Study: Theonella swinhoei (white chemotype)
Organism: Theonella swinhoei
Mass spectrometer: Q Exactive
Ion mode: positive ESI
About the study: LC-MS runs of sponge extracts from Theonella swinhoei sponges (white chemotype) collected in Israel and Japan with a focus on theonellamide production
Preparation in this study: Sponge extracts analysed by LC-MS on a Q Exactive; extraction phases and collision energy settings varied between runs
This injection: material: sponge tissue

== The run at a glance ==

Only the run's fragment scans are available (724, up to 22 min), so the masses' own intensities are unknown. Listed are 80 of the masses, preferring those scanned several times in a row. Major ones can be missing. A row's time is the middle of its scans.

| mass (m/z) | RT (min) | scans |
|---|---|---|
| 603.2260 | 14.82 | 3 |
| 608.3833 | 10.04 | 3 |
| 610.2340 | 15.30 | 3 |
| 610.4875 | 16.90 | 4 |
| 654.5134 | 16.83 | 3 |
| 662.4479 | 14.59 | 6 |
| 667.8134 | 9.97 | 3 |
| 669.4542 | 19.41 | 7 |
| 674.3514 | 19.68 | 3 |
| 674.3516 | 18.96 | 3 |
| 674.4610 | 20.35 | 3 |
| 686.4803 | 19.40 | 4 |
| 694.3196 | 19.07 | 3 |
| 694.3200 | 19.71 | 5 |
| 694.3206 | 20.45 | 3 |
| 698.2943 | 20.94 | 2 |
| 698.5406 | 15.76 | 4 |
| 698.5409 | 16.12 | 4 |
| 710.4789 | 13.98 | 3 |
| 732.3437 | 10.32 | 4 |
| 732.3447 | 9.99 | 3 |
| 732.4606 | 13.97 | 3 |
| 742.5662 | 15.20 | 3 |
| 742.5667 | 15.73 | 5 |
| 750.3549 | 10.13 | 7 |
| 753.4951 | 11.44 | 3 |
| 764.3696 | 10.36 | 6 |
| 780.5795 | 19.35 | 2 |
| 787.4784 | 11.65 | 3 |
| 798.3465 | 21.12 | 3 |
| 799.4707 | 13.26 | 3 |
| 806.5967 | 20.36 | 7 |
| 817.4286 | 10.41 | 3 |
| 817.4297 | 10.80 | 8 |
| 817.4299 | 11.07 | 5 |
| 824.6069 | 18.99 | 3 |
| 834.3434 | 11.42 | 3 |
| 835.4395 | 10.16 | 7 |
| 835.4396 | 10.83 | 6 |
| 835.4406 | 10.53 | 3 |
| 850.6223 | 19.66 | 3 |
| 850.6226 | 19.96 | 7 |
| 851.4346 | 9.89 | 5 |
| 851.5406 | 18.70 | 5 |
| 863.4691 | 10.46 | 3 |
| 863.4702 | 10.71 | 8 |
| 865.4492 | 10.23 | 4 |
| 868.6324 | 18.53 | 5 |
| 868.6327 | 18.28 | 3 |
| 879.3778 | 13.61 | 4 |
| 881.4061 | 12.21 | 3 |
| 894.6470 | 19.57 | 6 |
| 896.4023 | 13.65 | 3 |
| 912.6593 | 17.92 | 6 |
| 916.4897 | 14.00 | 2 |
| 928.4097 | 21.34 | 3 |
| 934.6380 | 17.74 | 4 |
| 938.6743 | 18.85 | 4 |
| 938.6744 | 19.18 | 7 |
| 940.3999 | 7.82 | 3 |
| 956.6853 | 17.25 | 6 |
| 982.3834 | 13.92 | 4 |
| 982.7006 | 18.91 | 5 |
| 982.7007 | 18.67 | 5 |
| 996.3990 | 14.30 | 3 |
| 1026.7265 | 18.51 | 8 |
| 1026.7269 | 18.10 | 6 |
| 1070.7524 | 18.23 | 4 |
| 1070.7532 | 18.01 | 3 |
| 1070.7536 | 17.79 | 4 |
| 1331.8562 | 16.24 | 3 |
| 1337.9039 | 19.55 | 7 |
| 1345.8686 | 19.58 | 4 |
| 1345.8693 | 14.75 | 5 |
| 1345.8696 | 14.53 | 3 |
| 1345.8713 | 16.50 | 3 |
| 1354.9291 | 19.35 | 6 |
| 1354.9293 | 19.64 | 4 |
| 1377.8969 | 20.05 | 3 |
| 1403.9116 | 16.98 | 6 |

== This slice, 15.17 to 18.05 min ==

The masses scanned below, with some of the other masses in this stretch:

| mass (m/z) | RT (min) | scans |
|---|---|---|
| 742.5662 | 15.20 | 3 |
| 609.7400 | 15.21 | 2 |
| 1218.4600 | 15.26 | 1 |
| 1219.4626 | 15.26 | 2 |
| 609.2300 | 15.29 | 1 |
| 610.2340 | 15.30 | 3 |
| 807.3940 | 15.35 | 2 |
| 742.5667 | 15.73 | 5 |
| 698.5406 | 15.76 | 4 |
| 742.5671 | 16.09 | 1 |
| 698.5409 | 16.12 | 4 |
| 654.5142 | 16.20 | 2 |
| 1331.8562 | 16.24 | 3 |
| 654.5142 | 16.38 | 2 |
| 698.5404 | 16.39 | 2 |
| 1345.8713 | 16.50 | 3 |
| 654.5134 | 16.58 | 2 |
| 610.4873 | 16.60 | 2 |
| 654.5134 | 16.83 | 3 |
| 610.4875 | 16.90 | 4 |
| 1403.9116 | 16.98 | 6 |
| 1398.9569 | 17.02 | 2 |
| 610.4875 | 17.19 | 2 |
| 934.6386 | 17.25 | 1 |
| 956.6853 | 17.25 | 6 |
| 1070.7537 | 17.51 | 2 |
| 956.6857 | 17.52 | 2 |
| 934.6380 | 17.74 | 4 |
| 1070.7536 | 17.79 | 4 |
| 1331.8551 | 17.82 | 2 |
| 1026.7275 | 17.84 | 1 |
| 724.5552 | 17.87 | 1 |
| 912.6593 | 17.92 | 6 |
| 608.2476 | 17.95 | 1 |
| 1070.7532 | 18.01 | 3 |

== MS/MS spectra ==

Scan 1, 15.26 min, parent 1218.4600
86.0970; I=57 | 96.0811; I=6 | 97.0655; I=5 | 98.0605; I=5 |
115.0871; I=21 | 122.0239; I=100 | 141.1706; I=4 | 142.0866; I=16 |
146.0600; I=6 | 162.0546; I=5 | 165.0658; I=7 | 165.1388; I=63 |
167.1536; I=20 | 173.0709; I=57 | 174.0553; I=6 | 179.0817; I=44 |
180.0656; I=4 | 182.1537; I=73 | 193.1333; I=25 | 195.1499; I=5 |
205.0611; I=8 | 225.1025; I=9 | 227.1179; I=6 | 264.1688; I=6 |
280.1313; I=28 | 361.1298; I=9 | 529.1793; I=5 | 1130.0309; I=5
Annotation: By mass alone: 165.1388 C10H17N2+, 142.0866 C7H12NO2+, 115.0871 C5H11N2O+, 97.0655 C6H9O+, 96.0811 C6H10N+, 86.0970 C5H12N+. No formula scored well. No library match.

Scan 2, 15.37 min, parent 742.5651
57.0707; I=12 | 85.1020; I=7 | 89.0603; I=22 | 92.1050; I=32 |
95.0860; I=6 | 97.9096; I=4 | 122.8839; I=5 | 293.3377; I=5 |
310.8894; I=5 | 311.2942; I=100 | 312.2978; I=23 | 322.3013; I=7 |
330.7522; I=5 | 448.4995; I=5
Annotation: Ion C38H80NO12+, likely [M+NH4]+ of C38H76O12; structure open.

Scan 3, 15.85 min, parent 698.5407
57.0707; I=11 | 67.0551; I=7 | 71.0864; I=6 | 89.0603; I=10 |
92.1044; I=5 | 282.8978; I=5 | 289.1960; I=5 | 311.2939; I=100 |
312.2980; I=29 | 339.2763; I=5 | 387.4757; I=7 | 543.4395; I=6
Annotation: By mass alone: 89.0603 C4H9O2+, 71.0864 C5H11+, 67.0551 C5H7+, 57.0707 C4H9+. No formula scored well. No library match.

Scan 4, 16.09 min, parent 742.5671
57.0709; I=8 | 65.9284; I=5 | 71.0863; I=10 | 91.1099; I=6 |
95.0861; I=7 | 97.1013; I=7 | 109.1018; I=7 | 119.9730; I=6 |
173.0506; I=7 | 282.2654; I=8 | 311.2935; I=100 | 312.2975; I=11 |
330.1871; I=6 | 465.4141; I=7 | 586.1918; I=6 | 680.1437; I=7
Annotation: Tentative composition C38H80NO12+. This scan alone may not settle the call.

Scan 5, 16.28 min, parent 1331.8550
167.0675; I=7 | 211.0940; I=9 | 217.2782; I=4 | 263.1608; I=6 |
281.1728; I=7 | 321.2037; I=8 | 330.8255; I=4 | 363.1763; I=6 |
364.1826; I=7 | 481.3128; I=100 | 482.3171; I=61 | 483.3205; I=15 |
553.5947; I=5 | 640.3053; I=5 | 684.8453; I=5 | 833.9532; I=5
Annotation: Tentative composition C72H124NaO20+. Estimated probability 0.51.
Peaks: 211.0940 C9H16NaO4+; 281.1728 C14H26NaO4+; 321.2037 C17H30NaO4+; 363.1763 C27H23O+; 481.3128 C34H41O2+; 482.3171 C32H43NaO2+•

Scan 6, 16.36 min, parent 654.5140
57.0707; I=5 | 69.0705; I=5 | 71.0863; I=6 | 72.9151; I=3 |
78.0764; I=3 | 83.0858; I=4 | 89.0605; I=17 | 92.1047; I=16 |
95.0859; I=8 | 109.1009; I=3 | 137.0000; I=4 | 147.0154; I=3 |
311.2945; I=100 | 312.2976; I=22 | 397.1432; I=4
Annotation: Likely CCCCCCCCCCCCCCCCCC(=O)OCCOCCOCCOCCOCCOCCOCCOCCO or a close isomer (C34H68O10, [M+NH4]+). Estimated probability 0.71. Likely class: Fatty Acyls.
Peaks: 57.0707 C4H9+; 69.0705 C5H9+; 71.0863 C5H11+; 95.0859 C7H11+; 311.2945 C20H39O2+

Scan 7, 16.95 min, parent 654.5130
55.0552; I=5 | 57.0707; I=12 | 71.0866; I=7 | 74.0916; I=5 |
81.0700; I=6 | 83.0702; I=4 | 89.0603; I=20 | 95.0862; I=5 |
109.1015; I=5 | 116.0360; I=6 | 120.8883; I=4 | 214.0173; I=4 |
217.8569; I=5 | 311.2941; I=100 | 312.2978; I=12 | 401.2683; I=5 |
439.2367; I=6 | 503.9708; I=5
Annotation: By mass alone: 109.1015 C8H13+, 89.0603 C4H9O2+, 81.0700 C6H9+, 57.0707 C4H9+. No formula scored well. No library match.

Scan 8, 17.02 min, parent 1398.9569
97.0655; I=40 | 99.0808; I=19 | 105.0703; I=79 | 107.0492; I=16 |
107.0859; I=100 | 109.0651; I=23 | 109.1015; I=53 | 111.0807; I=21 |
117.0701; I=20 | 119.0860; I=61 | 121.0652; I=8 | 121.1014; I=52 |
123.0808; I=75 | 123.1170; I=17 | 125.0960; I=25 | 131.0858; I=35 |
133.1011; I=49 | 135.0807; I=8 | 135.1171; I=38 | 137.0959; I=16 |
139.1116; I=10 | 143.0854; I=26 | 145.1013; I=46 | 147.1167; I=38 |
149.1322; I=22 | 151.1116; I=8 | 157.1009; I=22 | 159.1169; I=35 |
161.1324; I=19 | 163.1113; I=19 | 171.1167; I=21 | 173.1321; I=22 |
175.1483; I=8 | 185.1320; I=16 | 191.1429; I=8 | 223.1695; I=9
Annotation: Tentative composition C76H136NO21+. This ion alone may not settle the call. Estimated probability 0.73.
Peaks: 97.0655 C6H9O+; 99.0808 C6H11O+; 105.0703 C8H9+; 107.0492 C7H7O+; 107.0859 C8H11+; 109.0651 C7H9O+; 109.1015 C8H13+; 111.0807 C7H11O+; 117.0701 C9H9+; 119.0860 C9H11+; 121.0652 C8H9O+; 121.1014 C9H13+; 123.0808 C8H11O+; 123.1170 C9H15+; 125.0960 C8H13O+; 131.0858 C10H11+; 133.1011 C10H13+; 135.0807 C9H11O+; 135.1171 C10H15+; 137.0959 C9H13O+; 139.1116 C9H15O+; 143.0854 C11H11+; 145.1013 C11H13+; 147.1167 C11H15+; 149.1322 C11H17+; 151.1116 C10H15O+; 157.1009 C12H13+; 159.1169 C12H15+; 161.1324 C12H17+; 171.1167 C13H15+; 175.1483 C13H19+; 191.1429 C13H19O+; 223.1695 C14H23O2+

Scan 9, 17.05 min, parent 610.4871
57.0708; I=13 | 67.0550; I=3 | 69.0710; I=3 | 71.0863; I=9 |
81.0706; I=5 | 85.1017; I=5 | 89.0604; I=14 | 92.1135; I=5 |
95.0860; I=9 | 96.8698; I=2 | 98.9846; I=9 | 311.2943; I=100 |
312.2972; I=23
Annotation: Tentatively CCCCCCCCCCCCCCCCCC(=O)OCCOCCOCCOCCOCCOCCOCCO or a related isomer (C32H64O9, [M+NH4]+). Estimated probability 0.67.
Peaks: 57.0708 C4H9+; 71.0863 C5H11+; 81.0706 C6H9+; 85.1017 C6H13+; 95.0860 C7H11+; 311.2943 C20H39O2+

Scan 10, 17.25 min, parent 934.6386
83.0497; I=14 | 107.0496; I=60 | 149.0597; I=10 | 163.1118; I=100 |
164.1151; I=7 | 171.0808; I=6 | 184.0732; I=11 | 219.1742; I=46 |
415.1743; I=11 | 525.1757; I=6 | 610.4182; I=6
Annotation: Tentatively CC(C)(C)c1cc(CCC(=O)OCC(CO)(COC(=O)CCc2cc(C(C)(C)C)c(O)c(C(C)(C)C)c2)COC(=O)CCc2cc(C(C)(C)C)c(O)c(C(C)(C)C)c2)cc(C(C)(C)C)c1O or a related isomer (C56H84O10, [M+NH4]+). Estimated probability 0.52.
Structure candidates for C56H84O10 [M+NH4]+, most likely first: CC(C)(C)c1cc(CCC(=O)OCC(CO)(COC(=O)CCc2cc(C(C)(C)C)c(O)c(C(C)(C)C)c2)COC(=O)CCc2cc(C(C)(C)C)c(O)c(C(C)(C)C)c2)cc(C(C)(C)C)c1O: 0.35; other: 0.65
Peaks: 83.0497 C5H7O+; 107.0496 C7H7O+; 149.0597 C9H9O2+; 163.1118 C11H15O+; 171.0808 C12H11O+; 525.1757 C28H29O10+

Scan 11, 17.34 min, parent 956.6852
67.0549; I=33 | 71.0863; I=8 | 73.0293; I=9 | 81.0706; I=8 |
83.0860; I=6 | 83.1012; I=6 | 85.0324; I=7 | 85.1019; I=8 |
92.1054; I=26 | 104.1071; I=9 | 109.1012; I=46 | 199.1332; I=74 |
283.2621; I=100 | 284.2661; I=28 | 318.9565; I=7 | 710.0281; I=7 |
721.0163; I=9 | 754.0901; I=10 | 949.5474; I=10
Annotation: By mass alone: 109.1012 C8H13+, 104.1071 C5H14NO+, 85.1019 C6H13+, 83.0860 C6H11+, 81.0706 C6H9+, 73.0293 C3H5O2+, 71.0863 C5H11+, 67.0549 C5H7+. No formula scored well. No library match.

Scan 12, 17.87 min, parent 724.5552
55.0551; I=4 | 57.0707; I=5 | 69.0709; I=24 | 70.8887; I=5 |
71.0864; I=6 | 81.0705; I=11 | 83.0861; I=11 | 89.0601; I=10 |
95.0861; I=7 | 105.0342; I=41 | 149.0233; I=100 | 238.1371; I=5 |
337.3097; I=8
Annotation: By mass alone: 95.0861 C7H11+, 89.0601 C4H9O2+, 83.0861 C6H11+, 81.0705 C6H9+, 71.0864 C5H11+, 57.0707 C4H9+. No formula scored well. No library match.

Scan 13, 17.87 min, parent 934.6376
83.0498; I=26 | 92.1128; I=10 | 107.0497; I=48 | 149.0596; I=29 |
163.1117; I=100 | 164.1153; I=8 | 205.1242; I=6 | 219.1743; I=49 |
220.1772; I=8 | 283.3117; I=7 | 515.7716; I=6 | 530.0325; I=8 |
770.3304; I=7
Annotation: Tentatively CC(C)(C)c1cc(CCC(=O)OCC(CO)(COC(=O)CCc2cc(C(C)(C)C)c(O)c(C(C)(C)C)c2)COC(=O)CCc2cc(C(C)(C)C)c(O)c(C(C)(C)C)c2)cc(C(C)(C)C)c1O or a related isomer (C56H84O10, [M+NH4]+). Estimated probability 0.52.
Structure candidates for C56H84O10 [M+NH4]+, most likely first: CC(C)(C)c1cc(CCC(=O)OCC(CO)(COC(=O)CCc2cc(C(C)(C)C)c(O)c(C(C)(C)C)c2)COC(=O)CCc2cc(C(C)(C)C)c(O)c(C(C)(C)C)c2)cc(C(C)(C)C)c1O: 0.35; other: 0.65
Peaks: 83.0498 C5H7O+; 107.0497 C7H7O+; 149.0596 C9H9O2+; 163.1117 C11H15O+; 219.1743 C15H23O+

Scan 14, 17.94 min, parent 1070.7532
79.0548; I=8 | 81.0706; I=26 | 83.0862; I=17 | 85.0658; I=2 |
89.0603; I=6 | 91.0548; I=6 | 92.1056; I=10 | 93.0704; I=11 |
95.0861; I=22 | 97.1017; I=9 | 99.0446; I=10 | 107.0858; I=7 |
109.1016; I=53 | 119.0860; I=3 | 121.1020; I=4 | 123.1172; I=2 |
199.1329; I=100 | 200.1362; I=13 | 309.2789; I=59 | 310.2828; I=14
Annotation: By mass alone: 109.1016 C8H13+, 107.0858 C8H11+, 99.0446 C5H7O2+, 97.1017 C7H13+, 95.0861 C7H11+, 93.0704 C7H9+, 91.0548 C7H7+, 89.0603 C4H9O2+, 83.0862 C6H11+, 81.0706 C6H9+, 79.0548 C6H7+. No formula scored well. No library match.

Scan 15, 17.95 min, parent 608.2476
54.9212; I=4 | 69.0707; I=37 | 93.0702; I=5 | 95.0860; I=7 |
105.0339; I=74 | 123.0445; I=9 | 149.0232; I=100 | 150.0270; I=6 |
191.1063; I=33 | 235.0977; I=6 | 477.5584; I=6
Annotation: By mass alone: 123.0445 C7H7O2+, 95.0860 C7H11+, 69.0707 C5H9+. No formula scored well. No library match.

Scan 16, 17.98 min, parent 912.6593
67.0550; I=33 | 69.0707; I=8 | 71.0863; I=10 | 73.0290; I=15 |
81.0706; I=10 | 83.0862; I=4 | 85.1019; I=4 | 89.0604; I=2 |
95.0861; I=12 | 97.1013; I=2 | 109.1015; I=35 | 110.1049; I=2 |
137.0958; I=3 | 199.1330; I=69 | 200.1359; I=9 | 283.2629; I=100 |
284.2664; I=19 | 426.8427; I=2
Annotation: By mass alone: 109.1015 C8H13+, 95.0861 C7H11+, 81.0706 C6H9+, 73.0290 C3H5O2+, 71.0863 C5H11+, 69.0707 C5H9+, 67.0550 C5H7+. No formula scored well. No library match.

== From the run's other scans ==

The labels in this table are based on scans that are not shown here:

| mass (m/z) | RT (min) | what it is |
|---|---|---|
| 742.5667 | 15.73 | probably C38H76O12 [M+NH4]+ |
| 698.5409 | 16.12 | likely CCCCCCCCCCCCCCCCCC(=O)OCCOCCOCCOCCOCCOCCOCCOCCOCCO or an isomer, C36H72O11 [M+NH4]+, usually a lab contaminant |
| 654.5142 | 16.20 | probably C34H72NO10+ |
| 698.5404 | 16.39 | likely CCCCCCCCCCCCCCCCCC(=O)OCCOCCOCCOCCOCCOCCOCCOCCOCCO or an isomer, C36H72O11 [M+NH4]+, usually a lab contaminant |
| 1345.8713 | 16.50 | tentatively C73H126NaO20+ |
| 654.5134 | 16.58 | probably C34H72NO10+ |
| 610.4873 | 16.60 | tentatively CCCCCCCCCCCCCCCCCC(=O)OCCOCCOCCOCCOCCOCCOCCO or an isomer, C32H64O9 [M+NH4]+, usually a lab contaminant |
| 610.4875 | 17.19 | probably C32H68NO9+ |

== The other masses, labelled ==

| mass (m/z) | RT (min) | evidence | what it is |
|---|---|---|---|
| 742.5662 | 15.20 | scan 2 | probably C38H76O12 [M+NH4]+ |
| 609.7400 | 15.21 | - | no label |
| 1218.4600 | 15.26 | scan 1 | no label |
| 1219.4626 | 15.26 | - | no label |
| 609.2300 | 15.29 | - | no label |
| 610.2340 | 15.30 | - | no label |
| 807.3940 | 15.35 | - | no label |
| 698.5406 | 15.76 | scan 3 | no label |
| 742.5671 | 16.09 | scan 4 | tentatively C38H80NO12+ |
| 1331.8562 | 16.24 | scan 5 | tentatively C72H124NaO20+ |
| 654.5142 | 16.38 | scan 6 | likely CCCCCCCCCCCCCCCCCC(=O)OCCOCCOCCOCCOCCOCCOCCOCCO or an isomer, C34H68O10 [M+NH4]+, usually a lab contaminant |
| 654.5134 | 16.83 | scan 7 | no label |
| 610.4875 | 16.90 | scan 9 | tentatively CCCCCCCCCCCCCCCCCC(=O)OCCOCCOCCOCCOCCOCCOCCO or an isomer, C32H64O9 [M+NH4]+, usually a lab contaminant |
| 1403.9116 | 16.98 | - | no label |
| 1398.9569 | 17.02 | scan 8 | tentatively C76H136NO21+ |
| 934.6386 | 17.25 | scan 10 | tentatively CC(C)(C)c1cc(CCC(=O)OCC(CO)(COC(=O)CCc2cc(C(C)(C)C)c(O)c(C(C)(C)C)c2)COC(=O)CCc2cc(C(C)(C)C)c(O)c(C(C)(C)C)c2)cc(C(C)(C)C)c1O or an isomer, C56H84O10 [M+NH4]+, usually a lab contaminant |
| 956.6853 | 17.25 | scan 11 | no label |
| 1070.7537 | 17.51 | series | likely a PEG-type polymer or detergent, in a series 44.026 Da apart in neutral mass |
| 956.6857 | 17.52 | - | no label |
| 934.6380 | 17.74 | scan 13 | tentatively CC(C)(C)c1cc(CCC(=O)OCC(CO)(COC(=O)CCc2cc(C(C)(C)C)c(O)c(C(C)(C)C)c2)COC(=O)CCc2cc(C(C)(C)C)c(O)c(C(C)(C)C)c2)cc(C(C)(C)C)c1O or an isomer, C56H84O10 [M+NH4]+, usually a lab contaminant |
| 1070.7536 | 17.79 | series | likely a PEG-type polymer or detergent, in a series 44.026 Da apart in neutral mass |
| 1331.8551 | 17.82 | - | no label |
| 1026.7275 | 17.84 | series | likely a PEG-type polymer or detergent, in a series 44.026 Da apart in neutral mass |
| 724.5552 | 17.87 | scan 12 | no label |
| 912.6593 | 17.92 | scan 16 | no label |
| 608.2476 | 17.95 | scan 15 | no label |
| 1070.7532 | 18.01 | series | likely a PEG-type polymer or detergent, in a series 44.026 Da apart in neutral mass |